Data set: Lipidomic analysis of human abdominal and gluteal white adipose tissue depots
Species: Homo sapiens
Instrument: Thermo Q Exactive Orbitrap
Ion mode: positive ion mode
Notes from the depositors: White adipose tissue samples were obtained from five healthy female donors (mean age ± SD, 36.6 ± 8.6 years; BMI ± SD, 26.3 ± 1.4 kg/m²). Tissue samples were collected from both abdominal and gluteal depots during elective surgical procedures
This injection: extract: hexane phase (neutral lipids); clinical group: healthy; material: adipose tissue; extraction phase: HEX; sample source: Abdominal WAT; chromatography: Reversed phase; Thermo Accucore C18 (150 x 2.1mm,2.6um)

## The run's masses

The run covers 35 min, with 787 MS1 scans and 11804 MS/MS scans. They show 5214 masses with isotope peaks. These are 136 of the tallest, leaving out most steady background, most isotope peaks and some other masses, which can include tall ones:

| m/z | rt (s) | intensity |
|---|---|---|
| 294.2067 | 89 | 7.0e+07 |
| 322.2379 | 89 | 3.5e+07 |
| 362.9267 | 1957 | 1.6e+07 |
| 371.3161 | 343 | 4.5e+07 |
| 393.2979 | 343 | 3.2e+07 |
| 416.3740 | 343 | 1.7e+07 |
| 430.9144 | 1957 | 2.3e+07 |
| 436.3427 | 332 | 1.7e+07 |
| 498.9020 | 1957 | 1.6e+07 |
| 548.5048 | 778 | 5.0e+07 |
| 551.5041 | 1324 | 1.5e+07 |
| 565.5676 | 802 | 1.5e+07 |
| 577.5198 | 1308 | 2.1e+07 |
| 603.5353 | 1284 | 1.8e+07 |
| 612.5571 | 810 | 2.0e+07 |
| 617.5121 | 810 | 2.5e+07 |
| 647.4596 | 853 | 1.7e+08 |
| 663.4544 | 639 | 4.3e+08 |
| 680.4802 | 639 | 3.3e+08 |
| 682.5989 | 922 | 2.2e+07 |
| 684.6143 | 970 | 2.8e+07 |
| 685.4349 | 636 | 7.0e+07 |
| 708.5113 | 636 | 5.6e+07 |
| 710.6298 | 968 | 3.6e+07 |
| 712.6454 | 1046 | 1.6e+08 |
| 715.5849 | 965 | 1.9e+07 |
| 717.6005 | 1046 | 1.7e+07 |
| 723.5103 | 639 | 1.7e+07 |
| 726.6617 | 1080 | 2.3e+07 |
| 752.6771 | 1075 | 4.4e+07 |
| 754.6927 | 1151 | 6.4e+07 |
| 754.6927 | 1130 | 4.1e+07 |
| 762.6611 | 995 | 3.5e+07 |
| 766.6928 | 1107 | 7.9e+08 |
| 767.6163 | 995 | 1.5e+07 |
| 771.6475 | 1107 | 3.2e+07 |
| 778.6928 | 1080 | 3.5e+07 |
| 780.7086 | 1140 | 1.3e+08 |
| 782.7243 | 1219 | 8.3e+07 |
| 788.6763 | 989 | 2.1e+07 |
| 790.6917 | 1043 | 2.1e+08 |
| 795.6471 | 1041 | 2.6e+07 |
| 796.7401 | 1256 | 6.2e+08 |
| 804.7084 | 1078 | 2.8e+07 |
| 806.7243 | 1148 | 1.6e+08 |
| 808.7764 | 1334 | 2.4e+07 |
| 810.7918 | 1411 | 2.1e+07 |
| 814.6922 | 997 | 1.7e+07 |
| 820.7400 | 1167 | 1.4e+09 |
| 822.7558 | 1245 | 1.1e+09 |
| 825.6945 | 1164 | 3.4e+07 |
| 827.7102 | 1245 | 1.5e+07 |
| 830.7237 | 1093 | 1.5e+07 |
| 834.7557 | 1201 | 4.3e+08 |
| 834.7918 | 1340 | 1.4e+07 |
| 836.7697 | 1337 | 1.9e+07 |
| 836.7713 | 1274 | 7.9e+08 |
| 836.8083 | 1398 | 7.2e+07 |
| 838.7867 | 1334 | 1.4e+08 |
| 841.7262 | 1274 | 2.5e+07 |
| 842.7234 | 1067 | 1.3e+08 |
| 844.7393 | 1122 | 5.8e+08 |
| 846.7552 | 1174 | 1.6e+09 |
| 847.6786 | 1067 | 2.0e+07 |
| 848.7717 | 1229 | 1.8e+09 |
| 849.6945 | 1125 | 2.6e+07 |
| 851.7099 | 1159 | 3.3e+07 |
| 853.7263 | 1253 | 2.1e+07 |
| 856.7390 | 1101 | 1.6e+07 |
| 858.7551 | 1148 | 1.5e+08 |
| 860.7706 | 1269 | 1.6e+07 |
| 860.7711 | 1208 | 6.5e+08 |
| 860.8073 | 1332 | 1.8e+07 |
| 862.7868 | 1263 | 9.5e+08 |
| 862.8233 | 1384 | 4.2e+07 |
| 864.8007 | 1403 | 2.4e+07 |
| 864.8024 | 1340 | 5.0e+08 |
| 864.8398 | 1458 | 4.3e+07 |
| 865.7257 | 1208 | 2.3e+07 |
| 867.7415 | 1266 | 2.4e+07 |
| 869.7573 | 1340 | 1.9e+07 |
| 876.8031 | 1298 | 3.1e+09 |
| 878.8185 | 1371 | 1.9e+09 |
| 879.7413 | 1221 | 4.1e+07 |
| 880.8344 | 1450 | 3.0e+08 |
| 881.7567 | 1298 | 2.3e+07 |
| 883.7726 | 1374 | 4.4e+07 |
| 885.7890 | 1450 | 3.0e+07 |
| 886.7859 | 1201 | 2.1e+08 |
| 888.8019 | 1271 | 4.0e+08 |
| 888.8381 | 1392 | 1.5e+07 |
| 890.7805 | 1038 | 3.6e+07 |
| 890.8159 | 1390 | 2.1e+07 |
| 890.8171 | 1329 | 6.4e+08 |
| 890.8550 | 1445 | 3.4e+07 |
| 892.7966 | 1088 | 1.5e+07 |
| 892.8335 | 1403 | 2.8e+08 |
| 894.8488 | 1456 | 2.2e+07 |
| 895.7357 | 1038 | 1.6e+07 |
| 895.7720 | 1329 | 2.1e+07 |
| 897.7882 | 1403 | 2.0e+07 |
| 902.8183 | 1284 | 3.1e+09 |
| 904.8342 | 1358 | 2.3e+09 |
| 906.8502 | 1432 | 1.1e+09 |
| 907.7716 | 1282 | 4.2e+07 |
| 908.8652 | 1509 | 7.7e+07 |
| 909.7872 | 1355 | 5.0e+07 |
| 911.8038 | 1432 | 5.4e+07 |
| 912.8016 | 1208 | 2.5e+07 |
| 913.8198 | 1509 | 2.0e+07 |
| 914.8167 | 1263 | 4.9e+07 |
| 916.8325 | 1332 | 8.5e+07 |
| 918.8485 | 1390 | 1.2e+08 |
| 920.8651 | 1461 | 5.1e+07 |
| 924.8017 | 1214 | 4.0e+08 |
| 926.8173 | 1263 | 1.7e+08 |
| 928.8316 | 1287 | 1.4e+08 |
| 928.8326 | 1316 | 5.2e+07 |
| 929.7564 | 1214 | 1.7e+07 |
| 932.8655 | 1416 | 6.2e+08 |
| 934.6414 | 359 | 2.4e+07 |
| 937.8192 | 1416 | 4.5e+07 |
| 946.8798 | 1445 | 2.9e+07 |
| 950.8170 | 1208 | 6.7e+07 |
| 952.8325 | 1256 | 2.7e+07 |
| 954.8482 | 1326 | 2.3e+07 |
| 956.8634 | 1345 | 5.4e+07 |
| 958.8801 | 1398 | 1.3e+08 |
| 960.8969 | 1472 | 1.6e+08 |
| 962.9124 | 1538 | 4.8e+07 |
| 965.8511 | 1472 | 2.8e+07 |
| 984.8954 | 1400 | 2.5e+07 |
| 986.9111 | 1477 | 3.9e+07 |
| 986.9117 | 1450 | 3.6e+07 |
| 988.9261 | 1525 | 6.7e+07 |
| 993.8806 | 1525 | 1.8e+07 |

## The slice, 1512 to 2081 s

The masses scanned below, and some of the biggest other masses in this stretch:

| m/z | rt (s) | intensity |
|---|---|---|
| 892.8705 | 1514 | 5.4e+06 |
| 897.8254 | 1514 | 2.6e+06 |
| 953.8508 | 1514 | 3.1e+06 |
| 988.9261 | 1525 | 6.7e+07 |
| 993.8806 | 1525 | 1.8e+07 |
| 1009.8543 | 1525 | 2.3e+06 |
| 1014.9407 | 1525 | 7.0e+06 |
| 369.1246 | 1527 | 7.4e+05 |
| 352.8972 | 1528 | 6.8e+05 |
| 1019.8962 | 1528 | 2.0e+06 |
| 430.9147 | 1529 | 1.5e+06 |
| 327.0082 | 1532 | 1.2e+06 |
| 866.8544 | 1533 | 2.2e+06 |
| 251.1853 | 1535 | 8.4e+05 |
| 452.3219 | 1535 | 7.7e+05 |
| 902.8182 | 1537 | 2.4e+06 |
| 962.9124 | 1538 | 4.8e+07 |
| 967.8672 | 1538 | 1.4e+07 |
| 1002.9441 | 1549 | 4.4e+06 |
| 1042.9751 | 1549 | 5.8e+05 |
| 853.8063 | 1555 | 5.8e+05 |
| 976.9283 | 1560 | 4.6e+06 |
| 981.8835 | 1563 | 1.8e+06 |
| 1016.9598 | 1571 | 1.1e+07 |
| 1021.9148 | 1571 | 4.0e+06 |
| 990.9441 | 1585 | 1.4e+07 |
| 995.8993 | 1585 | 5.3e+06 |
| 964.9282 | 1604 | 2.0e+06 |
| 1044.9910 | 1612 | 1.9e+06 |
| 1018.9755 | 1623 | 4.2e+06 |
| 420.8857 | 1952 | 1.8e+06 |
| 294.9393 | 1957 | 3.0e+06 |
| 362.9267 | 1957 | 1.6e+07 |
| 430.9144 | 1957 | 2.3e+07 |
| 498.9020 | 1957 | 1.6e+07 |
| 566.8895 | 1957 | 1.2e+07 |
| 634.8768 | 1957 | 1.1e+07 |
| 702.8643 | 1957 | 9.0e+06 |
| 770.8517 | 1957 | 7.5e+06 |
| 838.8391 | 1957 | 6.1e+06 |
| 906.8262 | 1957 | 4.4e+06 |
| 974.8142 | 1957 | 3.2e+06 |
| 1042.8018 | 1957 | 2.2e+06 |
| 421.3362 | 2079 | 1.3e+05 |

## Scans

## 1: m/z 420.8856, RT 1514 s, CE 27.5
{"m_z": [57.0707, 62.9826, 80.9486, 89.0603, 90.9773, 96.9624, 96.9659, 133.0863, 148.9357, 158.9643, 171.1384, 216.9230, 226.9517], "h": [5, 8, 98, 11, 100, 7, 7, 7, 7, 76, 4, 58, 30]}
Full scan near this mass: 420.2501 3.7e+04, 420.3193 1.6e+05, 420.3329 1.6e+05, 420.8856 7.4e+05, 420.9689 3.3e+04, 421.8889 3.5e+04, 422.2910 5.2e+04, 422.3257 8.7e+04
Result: Likely inorganic or metal-containing ion.

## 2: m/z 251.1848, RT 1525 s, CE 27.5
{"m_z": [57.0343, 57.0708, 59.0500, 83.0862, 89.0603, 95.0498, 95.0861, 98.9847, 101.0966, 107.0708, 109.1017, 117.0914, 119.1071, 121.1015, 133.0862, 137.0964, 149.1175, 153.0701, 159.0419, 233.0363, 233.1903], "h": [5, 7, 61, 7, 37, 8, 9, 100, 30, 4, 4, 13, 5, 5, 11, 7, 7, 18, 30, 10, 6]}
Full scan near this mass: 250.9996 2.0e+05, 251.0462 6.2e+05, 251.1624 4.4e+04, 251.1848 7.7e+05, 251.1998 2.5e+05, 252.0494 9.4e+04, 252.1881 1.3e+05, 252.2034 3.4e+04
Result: Ion C12H27O5+, likely [M+H]+ of C12H26O5; structure open. The spectrum may be mixed.

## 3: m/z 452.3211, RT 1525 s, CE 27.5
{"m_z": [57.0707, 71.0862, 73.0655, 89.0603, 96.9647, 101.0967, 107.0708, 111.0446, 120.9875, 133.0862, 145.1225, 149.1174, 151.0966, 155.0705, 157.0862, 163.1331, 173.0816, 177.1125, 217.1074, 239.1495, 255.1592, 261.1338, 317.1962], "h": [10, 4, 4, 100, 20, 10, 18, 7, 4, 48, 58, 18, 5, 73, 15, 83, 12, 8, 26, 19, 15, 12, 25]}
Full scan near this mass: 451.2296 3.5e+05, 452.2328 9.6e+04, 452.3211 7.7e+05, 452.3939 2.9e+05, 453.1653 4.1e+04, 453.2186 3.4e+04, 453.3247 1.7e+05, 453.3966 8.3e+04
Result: [M+NH4]+ of C22H42O8, probably Bis[2-(2-butoxyethoxy)ethyl] hexandioate, CCCCOCCOCCOC(=O)CCCCC(=O)OCCOCCOCCCC.
Peaks: 239.1495: C10H23O6+; 217.1074: C10H17O5+; 177.1125: C8H17O4+; 173.0816: C8H13O4+; 163.1331: C8H19O3+ (*OCCOCCOCCCC); 157.0862: C8H13O3+; 155.0705: C8H11O3+; 151.0966: C6H15O4+; 149.1174: C7H17O3+; 145.1225: C8H17O2+ (*CCOCCOCCCC); 133.0862: C6H13O3+; 111.0446: C6H7O2+; 107.0708: C4H11O3+; 101.0967: C6H13O+ (*CCOCCCC); 89.0603: C4H9O2+; 73.0655: C4H9O+ (*OCCCC); 71.0862: C5H11+; 57.0707: C4H9+ (*CCCC)
Ranked candidates for C22H42O8 [M+NH4]+: Bis[2-(2-butoxyethoxy)ethyl] hexandioate, CCCCOCCOCCOC(=O)CCCCC(=O)OCCOCCOCCCC: 0.72; not listed: 0.28

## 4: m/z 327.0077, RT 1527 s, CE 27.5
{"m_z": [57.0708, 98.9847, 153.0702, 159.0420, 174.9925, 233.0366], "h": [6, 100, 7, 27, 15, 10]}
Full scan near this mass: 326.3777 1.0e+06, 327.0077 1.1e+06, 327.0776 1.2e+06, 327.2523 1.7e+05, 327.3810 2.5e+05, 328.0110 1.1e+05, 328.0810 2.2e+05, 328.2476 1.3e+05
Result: Ion formula probably C9H19Cl3O4P+. The spectrum may be mixed.

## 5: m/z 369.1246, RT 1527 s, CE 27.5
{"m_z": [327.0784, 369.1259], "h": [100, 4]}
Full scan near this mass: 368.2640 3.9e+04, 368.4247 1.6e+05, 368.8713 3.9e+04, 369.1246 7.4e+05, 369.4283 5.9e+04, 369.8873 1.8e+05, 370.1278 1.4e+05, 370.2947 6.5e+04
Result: [M+H]+ of C21H21O4P; best candidate, uncertain: 2-Isopropylphenyl diphenyl phosphate, CC(C)c1ccccc1OP(=O)(Oc1ccccc1)Oc1ccccc1.
Peaks: 369.1259: precursor; 327.0784: C18H16O4P+ (loss of C3H6)
Ranked candidates for C21H21O4P [M+H]+: 2-Isopropylphenyl diphenyl phosphate, CC(C)c1ccccc1OP(=O)(Oc1ccccc1)Oc1ccccc1: 0.56; diphenyl (4-propan-2-ylphenyl) phosphate, CC(C)c1ccc(OP(=O)(Oc2ccccc2)Oc2ccccc2)cc1: 0.16; not listed: 0.28

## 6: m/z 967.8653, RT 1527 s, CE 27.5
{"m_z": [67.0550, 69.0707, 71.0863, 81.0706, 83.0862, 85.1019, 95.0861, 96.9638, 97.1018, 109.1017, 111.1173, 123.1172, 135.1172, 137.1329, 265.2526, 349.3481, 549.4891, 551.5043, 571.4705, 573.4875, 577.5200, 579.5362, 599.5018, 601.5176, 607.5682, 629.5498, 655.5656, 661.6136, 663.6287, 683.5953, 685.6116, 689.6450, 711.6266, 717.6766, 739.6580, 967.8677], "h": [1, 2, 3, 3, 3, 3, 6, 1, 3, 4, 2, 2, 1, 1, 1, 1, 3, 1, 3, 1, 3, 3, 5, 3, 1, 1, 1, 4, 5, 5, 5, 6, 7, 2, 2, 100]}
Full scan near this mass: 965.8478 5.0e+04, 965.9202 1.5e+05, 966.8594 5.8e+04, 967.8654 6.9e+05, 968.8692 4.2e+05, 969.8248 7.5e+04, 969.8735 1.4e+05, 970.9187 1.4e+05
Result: Ion formula probably C61H116NaO6+.
Peaks: 967.8677: precursor; 685.6116: C43H82NaO4+; 663.6287: C41H84NaO4+; 655.5656: C41H76NaO4+; 629.5498: C39H74NaO4+; 601.5176: C37H70NaO4+; 599.5018: C37H68NaO4+; 573.4875: C35H66NaO4+; 571.4705: C35H64NaO4+; 349.3481: C24H45O+; 137.1329: C10H17+; 111.1173: C8H15+; 109.1017: C8H13+; 97.1018: C7H13+; 95.0861: C7H11+; 85.1019: C6H13+; 83.0862: C6H11+; 81.0706: C6H9+; 71.0863: C5H11+; 69.0707: C5H9+; 67.0550: C5H7+

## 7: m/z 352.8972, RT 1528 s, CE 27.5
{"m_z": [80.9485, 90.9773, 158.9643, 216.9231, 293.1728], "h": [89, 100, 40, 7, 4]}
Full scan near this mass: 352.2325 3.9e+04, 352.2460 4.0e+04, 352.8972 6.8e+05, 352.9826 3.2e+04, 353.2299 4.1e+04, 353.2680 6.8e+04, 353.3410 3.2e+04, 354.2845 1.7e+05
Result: Likely inorganic or metal-containing ion.

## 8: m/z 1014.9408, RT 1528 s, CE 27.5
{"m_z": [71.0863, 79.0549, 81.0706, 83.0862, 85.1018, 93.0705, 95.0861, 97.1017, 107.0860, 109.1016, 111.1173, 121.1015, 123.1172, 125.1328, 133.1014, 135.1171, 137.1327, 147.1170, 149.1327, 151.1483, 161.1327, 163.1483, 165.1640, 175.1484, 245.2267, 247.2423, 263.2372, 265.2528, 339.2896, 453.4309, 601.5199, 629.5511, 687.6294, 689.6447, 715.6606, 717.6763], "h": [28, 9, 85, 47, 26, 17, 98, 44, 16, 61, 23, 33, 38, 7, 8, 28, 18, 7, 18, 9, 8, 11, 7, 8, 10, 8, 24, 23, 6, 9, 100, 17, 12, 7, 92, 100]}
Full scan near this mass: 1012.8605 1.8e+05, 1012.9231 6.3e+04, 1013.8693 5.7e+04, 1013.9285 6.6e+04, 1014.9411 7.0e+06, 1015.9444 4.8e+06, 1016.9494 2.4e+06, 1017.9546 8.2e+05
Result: [M+NH4]+ of TG 62:3, C65H120O6 (rule-based lipid annotation). Only the total of carbons and double bonds is known.
Peaks: 717.6763: C47H89O4+; 715.6606: C47H87O4+; 687.6294: C45H83O4+; 629.5511: C41H73O4+; 601.5199: C39H69O4+; 453.4309: C29H57O3+; 265.2528: C18H33O+; 263.2372: C18H31O+; 247.2423: C18H31+; 245.2267: C18H29+; 175.1484: C13H19+; 165.1640: C12H21+; 163.1483: C12H19+; 161.1327: C12H17+; 151.1483: C11H19+; 149.1327: C11H17+; 147.1170: C11H15+; 137.1327: C10H17+; 133.1014: C10H13+; 125.1328: C9H17+; 111.1173: C8H15+; 109.1016: C8H13+; 107.0860: C8H11+; 97.1017: C7H13+; 95.0861: C7H11+; 93.0705: C7H9+; 85.1018: C6H13+; 83.0862: C6H11+; 81.0706: C6H9+; 79.0549: C6H7+; 71.0863: C5H11+

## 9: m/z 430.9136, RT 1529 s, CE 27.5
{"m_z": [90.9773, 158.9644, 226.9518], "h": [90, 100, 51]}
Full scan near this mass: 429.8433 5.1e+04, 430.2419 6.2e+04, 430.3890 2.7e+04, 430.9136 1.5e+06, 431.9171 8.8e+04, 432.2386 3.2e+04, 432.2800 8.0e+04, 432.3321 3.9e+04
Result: Likely salt cluster ion.

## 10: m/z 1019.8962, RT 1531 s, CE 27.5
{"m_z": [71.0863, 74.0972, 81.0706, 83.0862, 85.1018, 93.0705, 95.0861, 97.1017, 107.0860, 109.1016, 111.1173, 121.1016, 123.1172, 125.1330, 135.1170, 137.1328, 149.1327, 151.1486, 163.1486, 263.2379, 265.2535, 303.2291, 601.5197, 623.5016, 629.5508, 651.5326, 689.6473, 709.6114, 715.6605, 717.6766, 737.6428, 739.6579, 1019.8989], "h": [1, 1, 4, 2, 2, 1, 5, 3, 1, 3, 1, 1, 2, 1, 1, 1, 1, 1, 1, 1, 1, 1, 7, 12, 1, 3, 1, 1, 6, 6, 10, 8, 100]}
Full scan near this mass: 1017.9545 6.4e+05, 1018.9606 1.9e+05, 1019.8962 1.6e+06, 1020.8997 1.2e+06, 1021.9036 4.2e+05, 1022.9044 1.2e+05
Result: Comes out with scan 8, and together they fit one molecule, C65H120O6, as [M+NH4]+ there and [M+Na]+ here. So this ion is probably C65H120NaO6+.
Peaks: 1019.8989: precursor; 737.6428: C47H86NaO4+; 709.6114: C45H82NaO4+; 629.5508: C39H74NaO4+; 623.5016: C39H68NaO4+; 265.2535: C18H33O+; 263.2379: C18H31O+; 163.1486: C12H19+; 151.1486: C11H19+; 149.1327: C11H17+; 137.1328: C10H17+; 125.1330: C9H17+; 111.1173: C8H15+; 109.1016: C8H13+; 107.0860: C8H11+; 97.1017: C7H13+; 95.0861: C7H11+; 93.0705: C7H9+; 85.1018: C6H13+; 83.0862: C6H11+; 81.0706: C6H9+; 71.0863: C5H11+

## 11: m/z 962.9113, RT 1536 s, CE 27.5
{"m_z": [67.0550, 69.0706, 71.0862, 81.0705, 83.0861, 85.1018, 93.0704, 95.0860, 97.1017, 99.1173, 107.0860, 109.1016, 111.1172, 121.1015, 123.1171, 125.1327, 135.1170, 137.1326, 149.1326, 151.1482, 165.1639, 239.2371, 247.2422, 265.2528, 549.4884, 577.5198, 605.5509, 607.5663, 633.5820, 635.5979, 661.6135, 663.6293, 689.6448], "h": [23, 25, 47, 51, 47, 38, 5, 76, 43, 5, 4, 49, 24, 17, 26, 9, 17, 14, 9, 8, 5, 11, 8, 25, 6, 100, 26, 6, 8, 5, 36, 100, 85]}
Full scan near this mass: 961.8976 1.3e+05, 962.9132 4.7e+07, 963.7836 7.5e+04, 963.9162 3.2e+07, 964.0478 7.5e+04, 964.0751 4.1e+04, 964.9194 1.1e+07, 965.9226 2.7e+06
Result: triacylglycerol; TG 58:1; C61H116O6; [M+NH4]+.
Peaks: 663.6293: C43H83O4+; 635.5979: C41H79O4+; 605.5509: C39H73O4+; 577.5198: C37H69O4+; 549.4884: C35H65O4+; 247.2422: C18H31+; 239.2371: C16H31O+; 165.1639: C12H21+; 151.1482: C11H19+; 149.1326: C11H17+; 137.1326: C10H17+; 125.1327: C9H17+; 111.1172: C8H15+; 109.1016: C8H13+; 107.0860: C8H11+; 99.1173: C7H15+; 97.1017: C7H13+; 95.0860: C7H11+; 93.0704: C7H9+; 85.1018: C6H13+; 83.0861: C6H11+; 81.0705: C6H9+; 71.0862: C5H11+; 69.0706: C5H9+; 67.0550: C5H7+

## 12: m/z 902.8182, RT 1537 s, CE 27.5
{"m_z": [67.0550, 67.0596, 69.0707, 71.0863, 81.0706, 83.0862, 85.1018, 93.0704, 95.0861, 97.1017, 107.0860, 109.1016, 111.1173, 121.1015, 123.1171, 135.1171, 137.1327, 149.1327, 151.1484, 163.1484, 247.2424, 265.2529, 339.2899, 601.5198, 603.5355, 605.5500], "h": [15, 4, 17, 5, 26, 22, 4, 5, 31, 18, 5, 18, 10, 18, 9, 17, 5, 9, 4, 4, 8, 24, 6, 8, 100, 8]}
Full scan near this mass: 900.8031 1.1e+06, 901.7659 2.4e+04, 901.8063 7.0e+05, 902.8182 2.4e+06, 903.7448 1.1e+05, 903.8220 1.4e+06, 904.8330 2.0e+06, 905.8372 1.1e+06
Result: Ion formula probably C55H109NNaO6+. Another ion of the same compound would help confirm this.
Peaks: 605.5500: C37H74NaO4+; 603.5355: C37H72NaO4+; 601.5198: C37H70NaO4+; 339.2899: C21H39O3+; 265.2529: C18H33O+; 247.2424: C18H31+; 163.1484: C12H19+; 151.1484: C11H19+; 149.1327: C11H17+; 137.1327: C10H17+; 111.1173: C8H15+; 109.1016: C8H13+; 107.0860: C8H11+; 97.1017: C7H13+; 95.0861: C7H11+; 93.0704: C7H9+; 85.1018: C6H13+; 83.0862: C6H11+; 81.0706: C6H9+; 71.0863: C5H11+; 69.0707: C5H9+; 67.0550: C5H7+

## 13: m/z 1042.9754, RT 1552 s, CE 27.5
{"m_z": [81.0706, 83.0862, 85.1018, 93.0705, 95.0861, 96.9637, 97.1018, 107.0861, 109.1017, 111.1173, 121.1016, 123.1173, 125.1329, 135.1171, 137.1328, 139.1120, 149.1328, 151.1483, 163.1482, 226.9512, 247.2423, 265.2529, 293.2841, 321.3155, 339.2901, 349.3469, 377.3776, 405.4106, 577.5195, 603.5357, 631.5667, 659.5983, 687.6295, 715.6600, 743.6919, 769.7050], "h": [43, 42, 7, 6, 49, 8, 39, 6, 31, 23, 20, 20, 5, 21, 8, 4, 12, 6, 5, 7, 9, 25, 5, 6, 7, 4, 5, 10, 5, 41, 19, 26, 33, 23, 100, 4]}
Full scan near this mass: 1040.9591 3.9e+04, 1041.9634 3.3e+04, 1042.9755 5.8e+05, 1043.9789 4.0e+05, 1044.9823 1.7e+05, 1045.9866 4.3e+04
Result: Ion formula probably C67H128NO6+.
Peaks: 743.6919: C49H91O4+; 687.6295: C45H83O4+; 659.5983: C43H79O4+; 631.5667: C41H75O4+; 603.5357: C39H71O4+; 405.4106: C28H53O+; 349.3469: C24H45O+; 339.2901: C21H39O3+; 265.2529: C18H33O+; 247.2423: C18H31+; 163.1482: C12H19+; 151.1483: C11H19+; 149.1328: C11H17+; 139.1120: C9H15O+; 137.1328: C10H17+; 125.1329: C9H17+; 111.1173: C8H15+; 109.1017: C8H13+; 107.0861: C8H11+; 97.1018: C7H13+; 95.0861: C7H11+; 93.0705: C7H9+; 85.1018: C6H13+; 83.0862: C6H11+; 81.0706: C6H9+

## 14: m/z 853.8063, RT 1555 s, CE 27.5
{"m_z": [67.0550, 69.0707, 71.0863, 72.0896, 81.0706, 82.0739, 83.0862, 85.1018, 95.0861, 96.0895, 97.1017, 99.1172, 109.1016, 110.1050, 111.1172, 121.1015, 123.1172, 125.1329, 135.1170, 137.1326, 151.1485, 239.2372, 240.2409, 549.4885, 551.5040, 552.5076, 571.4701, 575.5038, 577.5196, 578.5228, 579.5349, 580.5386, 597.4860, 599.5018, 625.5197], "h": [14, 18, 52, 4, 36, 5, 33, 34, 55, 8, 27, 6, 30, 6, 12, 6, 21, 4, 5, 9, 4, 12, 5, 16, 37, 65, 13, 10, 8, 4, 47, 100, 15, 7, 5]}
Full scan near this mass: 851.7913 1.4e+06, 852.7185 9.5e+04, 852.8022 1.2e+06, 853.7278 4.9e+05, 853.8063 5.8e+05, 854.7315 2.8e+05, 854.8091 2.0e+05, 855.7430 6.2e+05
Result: Low-mass fragments fit 137.1326 C10H17+, 111.1172 C8H15+, 109.1016 C8H13+, 99.1172 C7H15+, 97.1017 C7H13+, 95.0861 C7H11+, 85.1018 C6H13+, 83.0862 C6H11+, 81.0706 C6H9+, 71.0863 C5H11+, 69.0707 C5H9+, 67.0550 C5H7+. Formula: undetermined. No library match.

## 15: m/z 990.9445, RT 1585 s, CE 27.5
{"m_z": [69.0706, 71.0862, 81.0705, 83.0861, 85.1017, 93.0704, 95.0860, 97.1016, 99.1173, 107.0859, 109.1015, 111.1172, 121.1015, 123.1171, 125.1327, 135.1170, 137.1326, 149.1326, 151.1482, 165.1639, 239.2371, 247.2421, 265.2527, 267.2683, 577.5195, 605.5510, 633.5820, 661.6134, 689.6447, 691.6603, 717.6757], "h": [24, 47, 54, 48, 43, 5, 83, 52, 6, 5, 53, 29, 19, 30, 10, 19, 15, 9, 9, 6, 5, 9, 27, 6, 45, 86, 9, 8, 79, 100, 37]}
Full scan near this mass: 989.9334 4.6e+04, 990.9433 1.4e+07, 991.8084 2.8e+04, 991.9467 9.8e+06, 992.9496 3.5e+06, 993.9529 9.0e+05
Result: [M+NH4]+ of TG 60:1, C63H120O6 (rule-based lipid annotation). Only the total of carbons and double bonds is known.
Peaks: 605.5510: C39H73O4+; 577.5195: C37H69O4+; 239.2371: C16H31O+; 165.1639: C12H21+; 151.1482: C11H19+; 149.1326: C11H17+; 137.1326: C10H17+; 125.1327: C9H17+; 111.1172: C8H15+; 109.1015: C8H13+; 107.0859: C8H11+; 99.1173: C7H15+; 97.1016: C7H13+; 95.0860: C7H11+; 93.0704: C7H9+; 85.1017: C6H13+; 83.0861: C6H11+; 81.0705: C6H9+; 71.0862: C5H11+; 69.0706: C5H9+

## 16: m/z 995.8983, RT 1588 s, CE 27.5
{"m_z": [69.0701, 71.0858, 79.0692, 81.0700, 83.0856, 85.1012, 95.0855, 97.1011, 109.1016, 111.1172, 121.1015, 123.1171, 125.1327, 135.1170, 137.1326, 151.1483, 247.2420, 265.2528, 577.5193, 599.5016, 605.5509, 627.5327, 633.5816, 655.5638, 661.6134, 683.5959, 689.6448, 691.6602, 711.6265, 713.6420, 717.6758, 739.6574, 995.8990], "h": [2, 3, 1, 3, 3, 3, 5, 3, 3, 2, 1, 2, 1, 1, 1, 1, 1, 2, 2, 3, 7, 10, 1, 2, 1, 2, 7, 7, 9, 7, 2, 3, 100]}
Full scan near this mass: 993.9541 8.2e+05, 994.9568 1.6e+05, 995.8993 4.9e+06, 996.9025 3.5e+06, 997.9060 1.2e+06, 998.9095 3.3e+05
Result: Appears at about the same time as scan 15, and together they fit one molecule, C63H120O6, as [M+NH4]+ there and [M+Na]+ here. That would make the ion C63H120NaO6+.
Peaks: 995.8990: precursor; 717.6758: C45H90NaO4+; 691.6602: C43H88NaO4+; 689.6448: C43H86NaO4+; 683.5959: C43H80NaO4+; 661.6134: C41H82NaO4+; 633.5816: C39H78NaO4+; 599.5016: C37H68NaO4+; 577.5193: C35H70NaO4+; 151.1483: C11H19+; 137.1326: C10H17+; 125.1327: C9H17+; 111.1172: C8H15+; 109.1016: C8H13+; 97.1011: C7H13+; 95.0855: C7H11+; 85.1012: C6H13+; 83.0856: C6H11+; 81.0700: C6H9+; 71.0858: C5H11+; 69.0701: C5H9+

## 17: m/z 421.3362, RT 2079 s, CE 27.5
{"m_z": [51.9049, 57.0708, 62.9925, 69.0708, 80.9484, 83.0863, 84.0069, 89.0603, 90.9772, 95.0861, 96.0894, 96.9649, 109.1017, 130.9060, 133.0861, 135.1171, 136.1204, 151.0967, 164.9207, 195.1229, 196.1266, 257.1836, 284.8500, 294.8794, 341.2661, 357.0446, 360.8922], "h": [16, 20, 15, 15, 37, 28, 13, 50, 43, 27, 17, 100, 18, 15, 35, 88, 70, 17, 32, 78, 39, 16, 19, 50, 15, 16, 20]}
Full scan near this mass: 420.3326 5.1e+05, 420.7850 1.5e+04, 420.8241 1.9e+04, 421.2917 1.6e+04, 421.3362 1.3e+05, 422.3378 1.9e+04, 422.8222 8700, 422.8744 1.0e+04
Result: Composition C22H46NO6+; not identified further. The selected precursor is its M+1 isotope peak.

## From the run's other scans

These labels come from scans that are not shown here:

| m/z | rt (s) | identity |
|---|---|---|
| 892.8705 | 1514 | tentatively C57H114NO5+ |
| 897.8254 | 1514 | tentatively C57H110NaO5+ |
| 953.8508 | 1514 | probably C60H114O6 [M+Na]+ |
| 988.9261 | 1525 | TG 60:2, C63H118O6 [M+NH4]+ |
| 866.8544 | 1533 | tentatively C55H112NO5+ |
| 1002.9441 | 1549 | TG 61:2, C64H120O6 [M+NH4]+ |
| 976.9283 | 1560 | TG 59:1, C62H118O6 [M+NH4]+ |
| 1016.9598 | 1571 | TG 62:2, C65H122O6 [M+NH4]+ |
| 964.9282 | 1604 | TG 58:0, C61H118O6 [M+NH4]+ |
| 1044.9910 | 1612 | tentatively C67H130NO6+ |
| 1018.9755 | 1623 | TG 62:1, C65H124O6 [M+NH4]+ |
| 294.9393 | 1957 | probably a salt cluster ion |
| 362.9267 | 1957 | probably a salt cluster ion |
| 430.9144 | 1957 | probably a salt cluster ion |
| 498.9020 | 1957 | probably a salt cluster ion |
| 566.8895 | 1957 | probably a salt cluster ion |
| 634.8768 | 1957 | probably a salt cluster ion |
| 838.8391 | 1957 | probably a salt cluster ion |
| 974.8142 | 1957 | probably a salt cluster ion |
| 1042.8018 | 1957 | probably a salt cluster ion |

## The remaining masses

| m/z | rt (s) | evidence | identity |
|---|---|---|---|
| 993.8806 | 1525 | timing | probably [M+Na]+ of the molecule that gives 988.9261 (TG 60:2) |
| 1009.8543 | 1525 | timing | probably [M+K]+ of the molecule that gives 988.9261 (TG 60:2) |
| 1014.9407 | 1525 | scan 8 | TG 62:3, C65H120O6 [M+NH4]+ |
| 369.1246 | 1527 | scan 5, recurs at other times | tentatively 2-Isopropylphenyl diphenyl phosphate, C21H21O4P [M+H]+, usually a lab contaminant (perhaps background, or a peak's tail) |
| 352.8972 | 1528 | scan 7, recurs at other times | probably an inorganic or metal-containing ion (perhaps background, or a peak's tail) |
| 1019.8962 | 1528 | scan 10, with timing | probably [M+Na]+ of the molecule that gives 1014.9407 (TG 62:3) |
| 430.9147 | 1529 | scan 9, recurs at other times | probably a salt cluster ion (perhaps background, or a peak's tail) |
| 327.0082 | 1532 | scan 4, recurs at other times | tentatively C9H19Cl3O4P+ (the spectrum may be mixed) (perhaps background, or a peak's tail) |
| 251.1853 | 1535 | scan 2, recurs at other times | probably C12H26O5 [M+H]+ (the spectrum may be mixed) (perhaps background, or a peak's tail) |
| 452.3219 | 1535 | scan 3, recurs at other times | likely Bis[2-(2-butoxyethoxy)ethyl] hexandioate, C22H42O8 [M+NH4]+, usually a lab contaminant (perhaps background, or a peak's tail) |
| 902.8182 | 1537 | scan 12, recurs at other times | tentatively C55H109NNaO6+ (perhaps background, or a peak's tail) |
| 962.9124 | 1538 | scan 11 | TG 58:1, C61H116O6 [M+NH4]+ |
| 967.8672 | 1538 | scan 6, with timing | probably [M+Na]+ of the molecule that gives 962.9124 (TG 58:1) |
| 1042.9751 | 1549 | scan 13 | tentatively C67H128NO6+ |
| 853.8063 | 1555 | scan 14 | unlabelled |
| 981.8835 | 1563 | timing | probably [M+Na]+ of the molecule that gives 976.9283 (TG 59:1) |
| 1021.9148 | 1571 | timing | probably [M+Na]+ of the molecule that gives 1016.9598 (TG 62:2) |
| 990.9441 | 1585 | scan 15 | TG 60:1, C63H120O6 [M+NH4]+ |
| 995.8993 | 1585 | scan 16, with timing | probably [M+Na]+ of the molecule that gives 990.9441 (TG 60:1) |
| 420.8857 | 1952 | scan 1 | probably an inorganic or metal-containing ion |
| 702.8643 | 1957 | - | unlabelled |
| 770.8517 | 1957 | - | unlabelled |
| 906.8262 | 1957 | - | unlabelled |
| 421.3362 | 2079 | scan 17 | perhaps an isotope peak of C22H46NO6+ |

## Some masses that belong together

- At 1525 s, 2 masses probably come from one molecule, TG 62:3 (C65H120O6): 1014.9407 [M+NH4]+ and 1019.8962 [M+Na]+.
- At 1525 s, 3 masses probably come from one molecule, TG 60:2 (C63H118O6): 988.9261 [M+NH4]+, 993.8806 [M+Na]+ and 1009.8543 [M+K]+.
- At 1538 s, 2 masses probably come from one molecule, TG 58:1 (C61H116O6): 962.9124 [M+NH4]+ and 967.8672 [M+Na]+.
- At 1560 s, 2 masses probably come from one molecule, TG 59:1 (C62H118O6): 976.9283 [M+NH4]+ and 981.8835 [M+Na]+.
- At 1571 s, 2 masses probably come from one molecule, TG 62:2 (C65H122O6): 1016.9598 [M+NH4]+ and 1021.9148 [M+Na]+.
- At 1585 s, 2 masses probably come from one molecule, TG 60:1 (C63H120O6): 990.9441 [M+NH4]+ and 995.8993 [M+Na]+.